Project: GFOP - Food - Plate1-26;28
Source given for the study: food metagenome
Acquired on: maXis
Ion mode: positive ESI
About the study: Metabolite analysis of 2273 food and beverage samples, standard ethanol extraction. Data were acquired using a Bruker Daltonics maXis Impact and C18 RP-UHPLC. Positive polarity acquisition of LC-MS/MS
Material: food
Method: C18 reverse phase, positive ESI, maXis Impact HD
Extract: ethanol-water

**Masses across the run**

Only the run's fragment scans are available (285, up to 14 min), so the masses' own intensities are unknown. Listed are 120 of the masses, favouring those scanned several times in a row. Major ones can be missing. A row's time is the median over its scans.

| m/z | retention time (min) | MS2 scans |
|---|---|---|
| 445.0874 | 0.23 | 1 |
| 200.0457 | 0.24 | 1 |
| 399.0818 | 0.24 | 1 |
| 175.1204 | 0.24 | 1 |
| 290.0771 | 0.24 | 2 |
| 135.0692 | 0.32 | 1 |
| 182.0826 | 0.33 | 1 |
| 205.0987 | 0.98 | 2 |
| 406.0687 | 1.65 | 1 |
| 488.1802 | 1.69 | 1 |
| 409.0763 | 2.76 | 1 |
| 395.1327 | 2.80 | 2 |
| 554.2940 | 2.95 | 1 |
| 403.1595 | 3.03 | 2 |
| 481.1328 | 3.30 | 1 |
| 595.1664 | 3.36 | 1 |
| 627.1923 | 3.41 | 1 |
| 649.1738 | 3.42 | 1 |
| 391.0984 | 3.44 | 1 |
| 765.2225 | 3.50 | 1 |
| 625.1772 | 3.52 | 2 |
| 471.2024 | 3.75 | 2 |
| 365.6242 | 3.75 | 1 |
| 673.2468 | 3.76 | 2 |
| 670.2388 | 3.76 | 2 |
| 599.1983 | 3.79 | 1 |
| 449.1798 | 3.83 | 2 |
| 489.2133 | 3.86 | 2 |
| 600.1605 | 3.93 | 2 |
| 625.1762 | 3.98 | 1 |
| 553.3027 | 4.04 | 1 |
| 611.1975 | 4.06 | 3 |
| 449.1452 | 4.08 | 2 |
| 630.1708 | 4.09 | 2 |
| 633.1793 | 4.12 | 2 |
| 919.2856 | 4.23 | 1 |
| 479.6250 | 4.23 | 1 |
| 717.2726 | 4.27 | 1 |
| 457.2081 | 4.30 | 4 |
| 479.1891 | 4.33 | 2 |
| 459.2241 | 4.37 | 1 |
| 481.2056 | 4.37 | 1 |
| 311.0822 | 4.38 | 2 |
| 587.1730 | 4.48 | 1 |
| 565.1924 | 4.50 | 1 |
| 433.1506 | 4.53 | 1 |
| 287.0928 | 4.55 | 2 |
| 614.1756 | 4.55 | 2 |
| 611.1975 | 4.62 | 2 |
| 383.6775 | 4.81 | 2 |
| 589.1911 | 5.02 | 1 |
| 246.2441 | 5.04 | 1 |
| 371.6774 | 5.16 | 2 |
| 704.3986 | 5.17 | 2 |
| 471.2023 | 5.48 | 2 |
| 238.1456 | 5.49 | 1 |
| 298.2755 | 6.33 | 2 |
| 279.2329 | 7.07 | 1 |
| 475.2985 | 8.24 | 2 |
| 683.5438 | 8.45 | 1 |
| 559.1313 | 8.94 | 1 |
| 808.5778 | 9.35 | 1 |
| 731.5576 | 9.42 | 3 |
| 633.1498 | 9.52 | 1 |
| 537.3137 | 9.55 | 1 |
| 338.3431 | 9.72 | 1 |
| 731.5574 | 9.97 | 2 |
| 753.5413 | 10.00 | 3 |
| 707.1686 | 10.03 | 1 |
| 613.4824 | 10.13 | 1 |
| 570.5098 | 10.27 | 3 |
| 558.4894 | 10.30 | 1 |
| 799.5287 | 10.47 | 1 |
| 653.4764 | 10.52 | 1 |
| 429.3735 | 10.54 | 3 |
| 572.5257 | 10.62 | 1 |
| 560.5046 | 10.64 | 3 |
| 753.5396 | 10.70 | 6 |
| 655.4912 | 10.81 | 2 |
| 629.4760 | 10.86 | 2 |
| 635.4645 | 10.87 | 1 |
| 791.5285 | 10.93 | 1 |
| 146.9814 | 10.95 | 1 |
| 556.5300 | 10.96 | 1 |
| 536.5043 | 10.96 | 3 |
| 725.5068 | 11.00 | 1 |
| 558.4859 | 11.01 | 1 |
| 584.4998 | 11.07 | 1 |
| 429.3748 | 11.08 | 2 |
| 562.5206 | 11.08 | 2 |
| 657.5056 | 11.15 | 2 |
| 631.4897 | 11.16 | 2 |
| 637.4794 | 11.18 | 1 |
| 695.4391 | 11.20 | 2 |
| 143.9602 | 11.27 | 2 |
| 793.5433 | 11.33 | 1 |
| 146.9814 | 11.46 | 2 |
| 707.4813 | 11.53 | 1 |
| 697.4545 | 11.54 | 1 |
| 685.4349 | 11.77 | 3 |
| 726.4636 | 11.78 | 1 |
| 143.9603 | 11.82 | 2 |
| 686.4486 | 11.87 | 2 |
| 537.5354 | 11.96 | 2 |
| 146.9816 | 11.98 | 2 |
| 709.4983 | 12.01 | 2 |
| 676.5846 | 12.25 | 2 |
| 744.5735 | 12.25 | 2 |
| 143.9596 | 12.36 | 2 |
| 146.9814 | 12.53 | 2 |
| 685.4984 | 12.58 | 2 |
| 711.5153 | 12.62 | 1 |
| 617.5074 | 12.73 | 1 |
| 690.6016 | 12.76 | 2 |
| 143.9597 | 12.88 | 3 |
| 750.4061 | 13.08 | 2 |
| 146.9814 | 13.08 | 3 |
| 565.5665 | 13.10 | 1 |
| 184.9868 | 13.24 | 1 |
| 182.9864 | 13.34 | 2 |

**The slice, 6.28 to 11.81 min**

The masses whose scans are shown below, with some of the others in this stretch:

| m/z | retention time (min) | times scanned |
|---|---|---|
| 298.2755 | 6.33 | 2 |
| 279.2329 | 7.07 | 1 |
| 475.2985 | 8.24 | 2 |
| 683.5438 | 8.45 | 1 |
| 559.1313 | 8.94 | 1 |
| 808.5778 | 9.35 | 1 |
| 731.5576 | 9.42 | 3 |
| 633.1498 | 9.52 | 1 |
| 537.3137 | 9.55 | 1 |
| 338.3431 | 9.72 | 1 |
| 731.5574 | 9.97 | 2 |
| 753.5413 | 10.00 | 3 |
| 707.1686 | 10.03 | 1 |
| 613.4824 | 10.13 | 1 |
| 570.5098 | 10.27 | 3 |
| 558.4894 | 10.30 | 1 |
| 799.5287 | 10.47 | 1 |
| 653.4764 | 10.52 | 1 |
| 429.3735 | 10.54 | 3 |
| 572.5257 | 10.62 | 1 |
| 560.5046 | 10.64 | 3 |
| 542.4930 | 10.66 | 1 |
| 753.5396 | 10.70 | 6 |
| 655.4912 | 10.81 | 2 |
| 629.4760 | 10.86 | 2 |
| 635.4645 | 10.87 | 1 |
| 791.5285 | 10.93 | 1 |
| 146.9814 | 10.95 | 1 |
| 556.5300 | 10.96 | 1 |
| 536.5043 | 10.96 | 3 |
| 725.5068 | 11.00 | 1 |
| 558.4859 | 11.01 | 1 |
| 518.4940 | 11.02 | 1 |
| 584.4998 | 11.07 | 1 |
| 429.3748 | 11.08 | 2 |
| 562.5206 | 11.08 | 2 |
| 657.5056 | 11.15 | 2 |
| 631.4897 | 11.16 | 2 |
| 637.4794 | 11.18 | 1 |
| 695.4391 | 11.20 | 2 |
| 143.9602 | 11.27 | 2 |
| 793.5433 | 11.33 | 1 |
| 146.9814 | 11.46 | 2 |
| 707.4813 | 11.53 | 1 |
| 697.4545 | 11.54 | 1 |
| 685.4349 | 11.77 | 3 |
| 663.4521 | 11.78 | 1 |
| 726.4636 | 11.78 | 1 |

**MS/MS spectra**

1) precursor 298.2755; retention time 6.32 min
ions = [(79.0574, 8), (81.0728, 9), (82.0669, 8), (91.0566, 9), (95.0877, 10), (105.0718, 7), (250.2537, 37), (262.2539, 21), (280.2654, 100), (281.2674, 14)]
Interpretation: C18H36NO2+; most likely C18H35NO2 as [M+H]+. No structure assigned. Estimated probability 0.99.
Assigned peaks: 82.0669 C5H8N+; 91.0566 C7H7+; 95.0877 C7H11+; 105.0718 C8H9+; 250.2537 C17H32N+ loss of CH4O2; 262.2539 C18H32N+ loss of 2 H2O; 280.2654 C18H34NO+ loss of H2O

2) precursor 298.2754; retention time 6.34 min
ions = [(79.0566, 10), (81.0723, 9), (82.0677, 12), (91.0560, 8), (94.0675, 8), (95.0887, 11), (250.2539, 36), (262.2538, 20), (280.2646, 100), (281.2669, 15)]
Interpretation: Tentatively the lipid SPB 18:2;O2 (C18H35NO2, [M+H]+). Estimated probability 0.58.
Assigned peaks: 91.0560 C7H7+; 94.0675 C6H8N+; 250.2539 C17H32N+ loss of CH4O2; 262.2538 C18H32N+ loss of 2 H2O; 280.2646 C18H34NO+ loss of H2O

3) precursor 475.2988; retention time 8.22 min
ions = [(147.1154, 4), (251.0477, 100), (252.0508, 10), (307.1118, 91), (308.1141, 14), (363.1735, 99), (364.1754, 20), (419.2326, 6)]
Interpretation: C28H44O4P+; most likely C28H43O4P as [M+H]+. No structure assigned. Estimated probability 0.90.
Assigned peaks: 251.0477 C12H12O4P+; 307.1118 C16H20O4P+ loss of C12H24; 363.1735 C20H28O4P+ loss of C8H16

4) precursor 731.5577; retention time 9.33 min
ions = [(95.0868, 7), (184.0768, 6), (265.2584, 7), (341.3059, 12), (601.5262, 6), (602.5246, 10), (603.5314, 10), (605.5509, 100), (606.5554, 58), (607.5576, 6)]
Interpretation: Likely CCCCCCCCC=CCCCCCCCC(=O)OC(COC(=O)CCCCCCCCCCCCCCCCC)COP(=O)(O)OCC or a close isomer (C41H79O8P, [M+H]+). Estimated probability 0.79.
Chance of each structure for C41H79O8P [M+H]+: CCCCCCCCC=CCCCCCCCC(=O)OC(COC(=O)CCCCCCCCCCCCCCCCC)COP(=O)(O)OCC: 0.33; CCCCCCCCCCC=CCCCCCCCCCCCC(=O)OC(COC(=O)CCCCCCCCCCC)COP(=O)(O)OCC: 0.04; not listed: 0.63
Assigned peaks: 95.0868 C7H11+; 341.3059 C21H41O3+; 601.5262 C39H69O4+

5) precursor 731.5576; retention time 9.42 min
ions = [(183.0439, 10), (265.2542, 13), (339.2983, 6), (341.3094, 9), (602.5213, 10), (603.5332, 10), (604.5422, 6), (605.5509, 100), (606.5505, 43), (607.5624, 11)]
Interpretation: Likely CCCCCCCCC=CCCCCCCCC(=O)OC(COC(=O)CCCCCCCCCCCCCCCCC)COP(=O)(O)OCC or a close isomer (C41H79O8P, [M+H]+). Estimated probability 0.79. Class: Glycerophospholipids.
Chance of each structure for C41H79O8P [M+H]+: CCCCCCCCC=CCCCCCCCC(=O)OC(COC(=O)CCCCCCCCCCCCCCCCC)COP(=O)(O)OCC: 0.34; CCCCCCCCCCC=CCCCCCCCCCCCC(=O)OC(COC(=O)CCCCCCCCCCC)COP(=O)(O)OCC: 0.04; not listed: 0.62
Assigned peaks: 265.2542 C18H33O+; 341.3094 C21H41O3+

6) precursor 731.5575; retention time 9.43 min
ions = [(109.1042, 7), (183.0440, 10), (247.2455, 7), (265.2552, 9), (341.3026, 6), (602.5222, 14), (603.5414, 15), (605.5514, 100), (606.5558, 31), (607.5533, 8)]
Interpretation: Likely CCCCCCCCC=CCCCCCCCC(=O)OC(COC(=O)CCCCCCCCCCCCCCCCC)COP(=O)(O)OCC or a close isomer (C41H79O8P, [M+H]+). Estimated probability 0.79.
Chance of each structure for C41H79O8P [M+H]+: CCCCCCCCC=CCCCCCCCC(=O)OC(COC(=O)CCCCCCCCCCCCCCCCC)COP(=O)(O)OCC: 0.33; CCCCCCCCCCC=CCCCCCCCCCCCC(=O)OC(COC(=O)CCCCCCCCCCC)COP(=O)(O)OCC: 0.04; not listed: 0.63
Assigned peaks: 247.2455 C18H31+; 265.2552 C18H33O+; 603.5414 C39H71O4+

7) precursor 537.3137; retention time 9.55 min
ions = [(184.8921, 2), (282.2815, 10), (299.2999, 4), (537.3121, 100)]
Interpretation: Tentative composition C31H47NaO4P+. Another ion of the same compound would help confirm this.

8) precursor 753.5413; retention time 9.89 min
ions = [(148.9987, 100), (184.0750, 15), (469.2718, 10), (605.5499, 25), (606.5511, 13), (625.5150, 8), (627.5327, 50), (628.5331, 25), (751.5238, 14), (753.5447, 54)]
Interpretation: C41H79NaO8P+; most likely C41H79O8P as [M+Na]+. No structure assigned. Estimated probability 0.94.
Assigned peaks: 148.9987 C2H7NaO4P+; 469.2718 C23H43NaO6P+; 753.5447 C41H79NaO8P+ precursor

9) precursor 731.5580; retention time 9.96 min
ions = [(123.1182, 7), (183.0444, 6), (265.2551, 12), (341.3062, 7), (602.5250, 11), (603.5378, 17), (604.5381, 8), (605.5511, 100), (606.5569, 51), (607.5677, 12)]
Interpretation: Elutes with scan 8, and together they fit one molecule, C41H79O8P, as [M+Na]+ there and [M+H]+ here. Likely CCCCCCCCC=CCCCCCCCC(=O)OC(COC(=O)CCCCCCCCCCCCCCCCC)COP(=O)(O)OCC or a close isomer (C41H79O8P, [M+H]+). Estimated probability 0.79.
Chance of each structure for C41H79O8P [M+H]+: CCCCCCCCC=CCCCCCCCC(=O)OC(COC(=O)CCCCCCCCCCCCCCCCC)COP(=O)(O)OCC: 0.28; CCCCCCCCCCC=CCCCCCCCCCCCC(=O)OC(COC(=O)CCCCCCCCCCC)COP(=O)(O)OCC: 0.04; not listed: 0.68
Assigned peaks: 123.1182 C9H15+; 265.2551 C18H33O+; 341.3062 C21H41O3+; 603.5378 C39H71O4+

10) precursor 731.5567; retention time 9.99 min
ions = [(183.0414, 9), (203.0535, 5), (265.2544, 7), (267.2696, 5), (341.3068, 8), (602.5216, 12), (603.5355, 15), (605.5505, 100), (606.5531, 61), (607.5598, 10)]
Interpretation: Appears at about the same time as scan 8, and together they fit one molecule, C41H79O8P, as [M+Na]+ there and [M+H]+ here. Likely CCCCCCCCC=CCCCCCCCC(=O)OC(COC(=O)CCCCCCCCCCCCCCCCC)COP(=O)(O)OCC or a close isomer (C41H79O8P, [M+H]+). Estimated probability 0.79.
Chance of each structure for C41H79O8P [M+H]+: CCCCCCCCC=CCCCCCCCC(=O)OC(COC(=O)CCCCCCCCCCCCCCCCC)COP(=O)(O)OCC: 0.28; CCCCCCCCCCC=CCCCCCCCCCCCC(=O)OC(COC(=O)CCCCCCCCCCC)COP(=O)(O)OCC: 0.04; not listed: 0.68
Assigned peaks: 183.0414 C5H12O5P+; 265.2544 C18H33O+; 267.2696 C18H35O+; 341.3068 C21H41O3+

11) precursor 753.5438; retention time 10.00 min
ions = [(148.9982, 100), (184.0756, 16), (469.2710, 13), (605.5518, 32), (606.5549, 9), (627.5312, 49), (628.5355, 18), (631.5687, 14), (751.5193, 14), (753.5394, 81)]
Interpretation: Elutes with scan 9, and the two masses fit one molecule, C41H79O8P, as [M+H]+ there and [M+Na]+ here. So this ion is probably C41H79NaO8P+.
Assigned peaks: 148.9982 C2H7NaO4P+; 469.2710 C23H43NaO6P+; 631.5687 C39H76NaO4+ loss of C2H3O4P; 753.5394 C41H79NaO8P+ precursor

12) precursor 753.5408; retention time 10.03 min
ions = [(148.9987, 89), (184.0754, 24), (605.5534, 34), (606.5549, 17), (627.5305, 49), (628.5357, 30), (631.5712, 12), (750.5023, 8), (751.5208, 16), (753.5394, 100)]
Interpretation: Appears at about the same time as scan 9, and the two masses fit one molecule, C41H79O8P, as [M+H]+ there and [M+Na]+ here. So this ion is probably C41H79NaO8P+.
Assigned peaks: 148.9987 C2H7NaO4P+; 631.5712 C39H76NaO4+ loss of C2H3O4P; 753.5394 C41H79NaO8P+ precursor

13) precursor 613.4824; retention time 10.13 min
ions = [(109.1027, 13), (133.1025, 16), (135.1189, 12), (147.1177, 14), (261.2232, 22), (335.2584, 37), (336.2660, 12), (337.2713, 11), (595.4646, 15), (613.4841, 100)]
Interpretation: C39H65O5+; most likely C39H64O5 as [M+H]+. No structure assigned. Estimated probability 0.94.
Assigned peaks: 109.1027 C8H13+; 133.1025 C10H13+; 135.1189 C10H15+; 147.1177 C11H15+; 261.2232 C18H29O+; 335.2584 C21H35O3+; 613.4841 C39H65O5+ precursor

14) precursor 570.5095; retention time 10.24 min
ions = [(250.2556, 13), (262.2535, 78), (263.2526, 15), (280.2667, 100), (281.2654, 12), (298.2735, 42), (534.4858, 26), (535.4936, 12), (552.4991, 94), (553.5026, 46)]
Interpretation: C34H68NO5+; most likely C34H67NO5 as [M+H]+. No structure assigned. Estimated probability 0.99.
Assigned peaks: 250.2556 C17H32N+; 262.2535 C18H32N+; 280.2667 C18H34NO+; 298.2735 C18H36NO2+; 552.4991 C34H66NO4+ loss of H2O

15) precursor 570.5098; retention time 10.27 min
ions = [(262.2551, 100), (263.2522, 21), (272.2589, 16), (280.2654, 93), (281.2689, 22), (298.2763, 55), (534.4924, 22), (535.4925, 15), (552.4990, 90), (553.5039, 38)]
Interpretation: C34H68NO5+; most likely C34H67NO5 as [M+H]+. No structure assigned. Estimated probability 0.99.
Assigned peaks: 262.2551 C18H32N+; 272.2589 C16H34NO2+; 280.2654 C18H34NO+; 298.2763 C18H36NO2+; 534.4924 C34H64NO3+ loss of 2 H2O; 552.4990 C34H66NO4+ loss of H2O

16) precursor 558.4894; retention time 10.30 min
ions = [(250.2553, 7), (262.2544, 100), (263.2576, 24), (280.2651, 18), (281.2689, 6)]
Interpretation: C36H64NO3+; most likely C36H63NO3 as [M+H]+. No structure assigned. Estimated probability 0.90. Class: Fatty Acyls.
Assigned peaks: 250.2553 C17H32N+; 262.2544 C18H32N+; 280.2651 C18H34NO+

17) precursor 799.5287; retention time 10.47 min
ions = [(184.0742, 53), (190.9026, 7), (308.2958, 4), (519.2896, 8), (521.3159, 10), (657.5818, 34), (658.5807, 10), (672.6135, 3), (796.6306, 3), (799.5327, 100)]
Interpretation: Tentatively the lipid PS 36:5 (C42H72NO10P, [M+NH4]+).

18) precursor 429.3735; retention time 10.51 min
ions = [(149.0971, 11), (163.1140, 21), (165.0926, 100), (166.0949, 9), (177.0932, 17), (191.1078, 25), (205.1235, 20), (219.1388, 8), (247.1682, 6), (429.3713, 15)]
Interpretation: Ion formula C29H49O2+; adduct and structure open. Estimated probability 0.98.
Chance of each structure for C29H48O2 [M+H]+: Cc1c(C)c2c(c(C)c1O)CCC(C)(C=CCC(C)CCCC(C)CCCC(C)C)O2: 0.26; not listed: 0.74
Assigned peaks: 149.0971 C10H13O+; 163.1140 C11H15O+; 165.0926 C10H13O2+; 177.0932 C11H13O2+; 191.1078 C12H15O2+; 205.1235 C13H17O2+; 219.1388 C14H19O2+; 429.3713 C29H49O2+ precursor

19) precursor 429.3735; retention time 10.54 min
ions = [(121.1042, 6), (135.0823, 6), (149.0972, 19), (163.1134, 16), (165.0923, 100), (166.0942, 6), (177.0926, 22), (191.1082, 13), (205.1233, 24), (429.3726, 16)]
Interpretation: Ion formula C29H49O2+; adduct and structure open. Estimated probability 0.98.
Chance of each structure for C29H48O2 [M+H]+: Cc1c(C)c2c(c(C)c1O)CCC(C)(C=CCC(C)CCCC(C)CCCC(C)C)O2: 0.26; not listed: 0.74
Assigned peaks: 135.0823 C9H11O+; 149.0972 C10H13O+; 163.1134 C11H15O+; 165.0923 C10H13O2+; 177.0926 C11H13O2+; 191.1082 C12H15O2+; 205.1233 C13H17O2+; 429.3726 C29H49O2+ precursor

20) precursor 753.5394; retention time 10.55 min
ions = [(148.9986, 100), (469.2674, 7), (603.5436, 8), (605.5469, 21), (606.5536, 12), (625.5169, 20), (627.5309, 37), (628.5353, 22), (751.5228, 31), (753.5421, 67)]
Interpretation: C41H79NaO8P+; most likely C41H79O8P as [M+Na]+. No structure assigned. Estimated probability 0.94.
Assigned peaks: 148.9986 C2H7NaO4P+; 603.5436 C39H71O4+; 753.5421 C41H79NaO8P+ precursor

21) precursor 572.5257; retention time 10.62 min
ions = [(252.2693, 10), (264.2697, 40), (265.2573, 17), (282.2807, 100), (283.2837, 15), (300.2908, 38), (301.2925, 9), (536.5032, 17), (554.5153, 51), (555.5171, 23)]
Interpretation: C34H70NO5+; most likely C34H69NO5 as [M+H]+. No structure assigned. Estimated probability 0.99.
Assigned peaks: 252.2693 C17H34N+; 264.2697 C18H34N+; 265.2573 C18H33O+; 282.2807 C18H36NO+; 300.2908 C18H38NO2+; 536.5032 C34H66NO3+ loss of 2 H2O; 554.5153 C34H68NO4+ loss of H2O

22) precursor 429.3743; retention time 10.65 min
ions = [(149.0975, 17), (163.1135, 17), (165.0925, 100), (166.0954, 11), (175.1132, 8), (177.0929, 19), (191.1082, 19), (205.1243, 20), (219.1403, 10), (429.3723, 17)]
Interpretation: Ion formula C29H49O2+; adduct and structure open. Estimated probability 0.99.
Chance of each structure: Cc1c(C)c2c(c(C)c1O)C=CC(C)(CCCC(C)CCCC(C)CCCC(C)C)O2 as [M+H]+: 0.12; Tocopherylquinone, CC1=C(C)C(=O)C(CCC(C)(O)CCCC(C)CCCC(C)CCCC(C)C)=C(C)C1=O as [M+H-H2O]+: 0.09; Cc1c(C)c2c(c(C)c1O)CCC(C)(CCCC(C)CCCC(C)CCCC(C)(C)O)O2 as [M+H-H2O]+: 0.04; 13-hydroxy-alpha-tocopherol, Cc1c(C)c2c(c(C)c1O)CCC(C)(CCCC(C)CCCC(C)CCCC(C)CO)O2 as [M+H-H2O]+: 0.03; not listed: 0.72
Assigned peaks: 149.0975 C10H13O+; 163.1135 C11H15O+; 165.0925 C10H13O2+; 175.1132 C12H15O+; 177.0929 C11H13O2+; 191.1082 C12H15O2+; 205.1243 C13H17O2+; 219.1403 C14H19O2+; 429.3723 C29H49O2+ precursor

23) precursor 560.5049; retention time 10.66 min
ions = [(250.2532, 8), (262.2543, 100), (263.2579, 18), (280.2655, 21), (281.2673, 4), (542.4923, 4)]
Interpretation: Tentatively the lipid Cer 36:4;O2 (C36H65NO3, [M+H]+). Estimated probability 0.51.
Assigned peaks: 250.2532 C17H32N+; 262.2543 C18H32N+; 280.2655 C18H34NO+; 542.4923 C36H64NO2+ loss of H2O

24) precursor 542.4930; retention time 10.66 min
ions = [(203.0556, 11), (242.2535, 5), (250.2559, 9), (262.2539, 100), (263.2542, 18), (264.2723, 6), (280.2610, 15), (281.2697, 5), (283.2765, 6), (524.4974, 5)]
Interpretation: Appears at about the same time as scan 23, and together they fit one molecule, C36H65NO3, as [M+H]+ there and [M+H-H2O]+ here. Tentatively the lipid Cer 36:4;O2 (C36H65NO3, [M+H-H2O]+). Another ion of the same compound would help confirm this. Estimated probability 0.52.
Assigned peaks: 250.2559 C17H32N+; 262.2539 C18H32N+; 264.2723 C18H34N+

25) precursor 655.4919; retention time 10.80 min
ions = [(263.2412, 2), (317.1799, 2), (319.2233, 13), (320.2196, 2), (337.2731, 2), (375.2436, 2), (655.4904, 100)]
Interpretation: Tentative composition C39H68NaO6+. This scan alone may not settle the call.

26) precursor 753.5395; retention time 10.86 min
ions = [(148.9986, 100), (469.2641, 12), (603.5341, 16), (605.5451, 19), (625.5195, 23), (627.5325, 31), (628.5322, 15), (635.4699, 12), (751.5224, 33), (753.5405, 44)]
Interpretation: C41H79NaO8P+; most likely C41H79O8P as [M+Na]+. No structure assigned. Estimated probability 0.92.
Assigned peaks: 148.9986 C2H7NaO4P+; 753.5405 C41H79NaO8P+ precursor

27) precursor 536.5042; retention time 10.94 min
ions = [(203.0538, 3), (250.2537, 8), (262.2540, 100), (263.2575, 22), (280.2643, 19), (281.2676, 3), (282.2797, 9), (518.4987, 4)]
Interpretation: C34H66NO3+; most likely C34H65NO3 as [M+H]+. No structure assigned. Estimated probability 0.98.
Assigned peaks: 250.2537 C17H32N+; 262.2540 C18H32N+; 280.2643 C18H34NO+; 282.2797 C18H36NO+

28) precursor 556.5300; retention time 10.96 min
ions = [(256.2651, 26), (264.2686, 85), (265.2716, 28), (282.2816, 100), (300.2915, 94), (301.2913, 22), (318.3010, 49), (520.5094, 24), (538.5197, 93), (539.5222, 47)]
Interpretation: Ion formula C34H70NO4+; adduct and structure open. Estimated probability 1.00. Class: Sphingolipids.
Assigned peaks: 256.2651 C16H34NO+; 264.2686 C18H34N+; 282.2816 C18H36NO+; 300.2915 C18H38NO2+; 301.2913 C22H37+; 318.3010 C18H40NO3+; 520.5094 C34H66NO2+ loss of 2 H2O; 538.5197 C34H68NO3+ loss of H2O

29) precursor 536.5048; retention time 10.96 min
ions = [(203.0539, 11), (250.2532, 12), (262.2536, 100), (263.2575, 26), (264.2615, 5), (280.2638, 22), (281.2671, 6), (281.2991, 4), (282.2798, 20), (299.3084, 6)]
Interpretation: C34H66NO3+; most likely C34H65NO3 as [M+H]+. No structure assigned. Estimated probability 0.97.
Assigned peaks: 250.2532 C17H32N+; 262.2536 C18H32N+; 280.2638 C18H34NO+; 282.2798 C18H36NO+

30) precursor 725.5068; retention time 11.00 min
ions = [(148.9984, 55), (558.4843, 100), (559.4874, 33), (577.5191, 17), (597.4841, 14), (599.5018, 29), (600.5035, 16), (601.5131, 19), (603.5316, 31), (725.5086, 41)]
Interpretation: Tentative composition C41H74O8P+. This scan alone may not settle the call. Estimated probability 0.62.
Chance of each structure for C41H73O8P [M+H]+: CCCCCC=CCC=CCCCCCCCC(=O)OCC(COP(=O)(O)OCC)OC(=O)CCCCCCCC=CCC=CCCCCC: 0.25; CCC=CCC=CCC=CCCCCCCCCCC(=O)OC(COC(=O)CCCCCCCC=CCCCCCC)COP(=O)(O)OCC: 0.05; not listed: 0.70

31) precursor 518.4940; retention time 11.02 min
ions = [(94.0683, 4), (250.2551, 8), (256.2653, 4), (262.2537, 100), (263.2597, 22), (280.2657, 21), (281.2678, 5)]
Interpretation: Appears at about the same time as scan 27, and together they fit one molecule, C34H65NO3, as [M+H]+ there and [M+H-H2O]+ here. The ion is then C34H64NO2+.
Assigned peaks: 250.2551 C17H32N+; 256.2653 C16H34NO+; 262.2537 C18H32N+; 280.2657 C18H34NO+

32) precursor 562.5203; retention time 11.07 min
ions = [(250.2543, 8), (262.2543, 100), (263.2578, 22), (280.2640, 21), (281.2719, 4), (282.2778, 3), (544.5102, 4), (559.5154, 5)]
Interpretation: Probably Cer 36:3;O2, C36H67NO3, as [M+H]+. Estimated probability 0.77.
Assigned peaks: 250.2543 C17H32N+; 262.2543 C18H32N+; 280.2640 C18H34NO+; 544.5102 C36H66NO2+ loss of H2O

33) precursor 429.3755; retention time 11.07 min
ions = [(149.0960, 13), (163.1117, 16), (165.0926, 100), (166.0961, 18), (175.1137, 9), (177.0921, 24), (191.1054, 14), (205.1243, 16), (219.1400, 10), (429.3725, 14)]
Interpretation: Ion formula C29H49O2+; adduct and structure open. Estimated probability 0.98.
Chance of each structure for C29H48O2 [M+H]+: Cc1c(C)c2c(c(C)c1O)CCC(C)(C=CCC(C)CCCC(C)CCCC(C)C)O2: 0.26; not listed: 0.74
Assigned peaks: 149.0960 C10H13O+; 163.1117 C11H15O+; 165.0926 C10H13O2+; 175.1137 C12H15O+; 177.0921 C11H13O2+; 205.1243 C13H17O2+; 219.1400 C14H19O2+; 429.3725 C29H49O2+ precursor

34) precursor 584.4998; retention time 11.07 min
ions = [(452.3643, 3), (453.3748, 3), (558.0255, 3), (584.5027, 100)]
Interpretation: Appears at about the same time as scan 32, and together they fit one molecule, C36H67NO3, as [M+H]+ there and [M+Na]+ here. From this scan alone: Tentative composition C38H66NO3+. This scan alone may not settle the call. Estimated probability 0.68.
Assigned peaks: 453.3748 C31H49O2+ loss of C7H17NO; 584.5027 C38H66NO3+ precursor

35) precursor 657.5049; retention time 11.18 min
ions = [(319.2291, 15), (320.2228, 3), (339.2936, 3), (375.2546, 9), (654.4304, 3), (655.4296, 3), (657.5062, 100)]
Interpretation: Tentative composition C39H70NaO6+.
Assigned peaks: 339.2936 C21H39O3+; 657.5062 C39H70NaO6+ precursor

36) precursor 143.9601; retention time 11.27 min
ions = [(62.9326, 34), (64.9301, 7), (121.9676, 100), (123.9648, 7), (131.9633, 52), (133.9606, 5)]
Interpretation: Likely inorganic or metal-containing ion. Estimated probability 0.80.

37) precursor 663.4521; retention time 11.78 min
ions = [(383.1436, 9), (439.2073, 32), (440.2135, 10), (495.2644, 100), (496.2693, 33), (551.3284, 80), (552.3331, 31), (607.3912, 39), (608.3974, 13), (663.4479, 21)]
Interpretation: C42H63O4P, seen as [M+H]+. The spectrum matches Tris(2,4-di-tert-butylphenyl)phosphate, CC(C)(C)c1ccc(OP(=O)(Oc2ccc(C(C)(C)C)cc2C(C)(C)C)Oc2ccc(C(C)(C)C)cc2C(C)(C)C)c(C(C)(C)C)c1 (MSI level 2).
Assigned peaks: 383.1436 C22H24O4P+; 439.2073 C26H32O4P+; 551.3284 C34H48O4P+ loss of C8H16; 607.3912 C38H56O4P+ loss of C4H8

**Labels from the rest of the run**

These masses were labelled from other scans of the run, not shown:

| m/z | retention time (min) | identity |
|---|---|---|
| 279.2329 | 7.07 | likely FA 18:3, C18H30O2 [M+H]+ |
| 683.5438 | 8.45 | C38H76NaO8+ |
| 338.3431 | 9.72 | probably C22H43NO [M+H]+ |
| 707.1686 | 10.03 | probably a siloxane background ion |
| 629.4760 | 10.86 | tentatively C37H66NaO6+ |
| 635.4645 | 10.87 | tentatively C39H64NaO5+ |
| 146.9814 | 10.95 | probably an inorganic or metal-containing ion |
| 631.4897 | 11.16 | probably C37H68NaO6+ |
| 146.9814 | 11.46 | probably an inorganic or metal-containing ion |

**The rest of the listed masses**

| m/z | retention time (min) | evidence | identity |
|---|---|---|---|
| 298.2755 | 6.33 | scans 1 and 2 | tentatively SPB 18:2;O2, C18H35NO2 [M+H]+ |
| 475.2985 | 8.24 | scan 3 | probably C28H43O4P [M+H]+ |
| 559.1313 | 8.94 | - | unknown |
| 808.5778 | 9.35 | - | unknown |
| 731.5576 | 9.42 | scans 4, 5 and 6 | likely CCCCCCCCC=CCCCCCCCC(=O)OC(COC(=O)CCCCCCCCCCCCCCCCC)COP(=O)(O)OCC or an isomer, C41H79O8P [M+H]+ |
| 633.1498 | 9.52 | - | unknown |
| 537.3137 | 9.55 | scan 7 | tentatively C31H47NaO4P+ |
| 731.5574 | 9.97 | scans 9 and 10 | likely CCCCCCCCC=CCCCCCCCC(=O)OC(COC(=O)CCCCCCCCCCCCCCCCC)COP(=O)(O)OCC or an isomer, C41H79O8P [M+H]+ |
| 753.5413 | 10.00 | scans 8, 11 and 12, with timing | probably [M+Na]+ of the molecule that gives 731.5574 (C41H79O8P) |
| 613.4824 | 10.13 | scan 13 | probably C39H64O5 [M+H]+ |
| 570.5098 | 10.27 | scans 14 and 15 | probably C34H67NO5 [M+H]+ |
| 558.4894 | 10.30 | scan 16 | probably C36H63NO3 [M+H]+ |
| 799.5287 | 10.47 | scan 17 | tentatively PS 36:5, C42H72NO10P [M+NH4]+ |
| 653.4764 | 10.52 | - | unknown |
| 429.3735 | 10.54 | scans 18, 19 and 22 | C29H49O2+ |
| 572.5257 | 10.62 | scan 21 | probably C34H69NO5 [M+H]+ |
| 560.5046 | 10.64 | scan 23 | tentatively Cer 36:4;O2, C36H65NO3 [M+H]+ |
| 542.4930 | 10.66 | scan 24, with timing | probably [M+H-H2O]+ of the molecule that gives 560.5046 (tentatively Cer 36:4;O2) |
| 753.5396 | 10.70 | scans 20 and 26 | probably C41H79O8P [M+Na]+ |
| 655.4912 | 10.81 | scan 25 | tentatively C39H68NaO6+ |
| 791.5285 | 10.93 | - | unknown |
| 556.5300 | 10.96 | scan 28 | C34H70NO4+ |
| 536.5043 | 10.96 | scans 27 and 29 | probably C34H65NO3 [M+H]+ |
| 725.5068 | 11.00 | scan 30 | tentatively C41H74O8P+ |
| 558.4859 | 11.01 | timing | probably [M+Na]+ of the molecule that gives 536.5043 (C34H65NO3) |
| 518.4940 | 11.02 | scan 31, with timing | probably [M+H-H2O]+ of the molecule that gives 536.5043 (C34H65NO3) |
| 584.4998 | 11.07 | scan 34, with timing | tentatively C38H66NO3+, though it may just be [M+Na]+ of the molecule that gives 562.5206 (likely Cer 36:3;O2) |
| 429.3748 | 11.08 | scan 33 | C29H49O2+ |
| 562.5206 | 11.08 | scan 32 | likely Cer 36:3;O2, C36H67NO3 [M+H]+ |
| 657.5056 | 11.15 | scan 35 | tentatively C39H70NaO6+ |
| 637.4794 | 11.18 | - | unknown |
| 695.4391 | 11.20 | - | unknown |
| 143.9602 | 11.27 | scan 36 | probably an inorganic or metal-containing ion |
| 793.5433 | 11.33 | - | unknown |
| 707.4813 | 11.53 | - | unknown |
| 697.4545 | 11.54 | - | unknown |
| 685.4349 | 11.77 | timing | probably [M+Na]+ of the molecule that gives 663.4521 (putatively Tris(2,4-di-tert-butylphenyl)phosphate), usually a lab contaminant |
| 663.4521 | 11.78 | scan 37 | putatively Tris(2,4-di-tert-butylphenyl)phosphate, C42H63O4P [M+H]+, usually a lab contaminant |
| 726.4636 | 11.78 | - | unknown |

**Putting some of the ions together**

- At 9.97 min, 2 masses probably come from one molecule, likely CCCCCCCCC=CCCCCCCCC(=O)OC(COC(=O)CCCCCCCCCCCCCCCCC)COP(=O)(O)OCC or an isomer (C41H79O8P): 731.5574 [M+H]+ and 753.5413 [M+Na]+.
- At 10.64 min, 2 masses probably come from one molecule, tentatively Cer 36:4;O2 (C36H65NO3): 560.5046 [M+H]+ and 542.4930 [M+H-H2O]+.
- At 10.96 min, 3 masses probably come from one molecule, C34H65NO3: 536.5043 [M+H]+, 558.4859 [M+Na]+ and 518.4940 [M+H-H2O]+.
- At 11.78 min, 2 masses probably come from one molecule, putatively Tris(2,4-di-tert-butylphenyl)phosphate (C42H63O4P), usually a lab contaminant: 663.4521 [M+H]+ and 685.4349 [M+Na]+.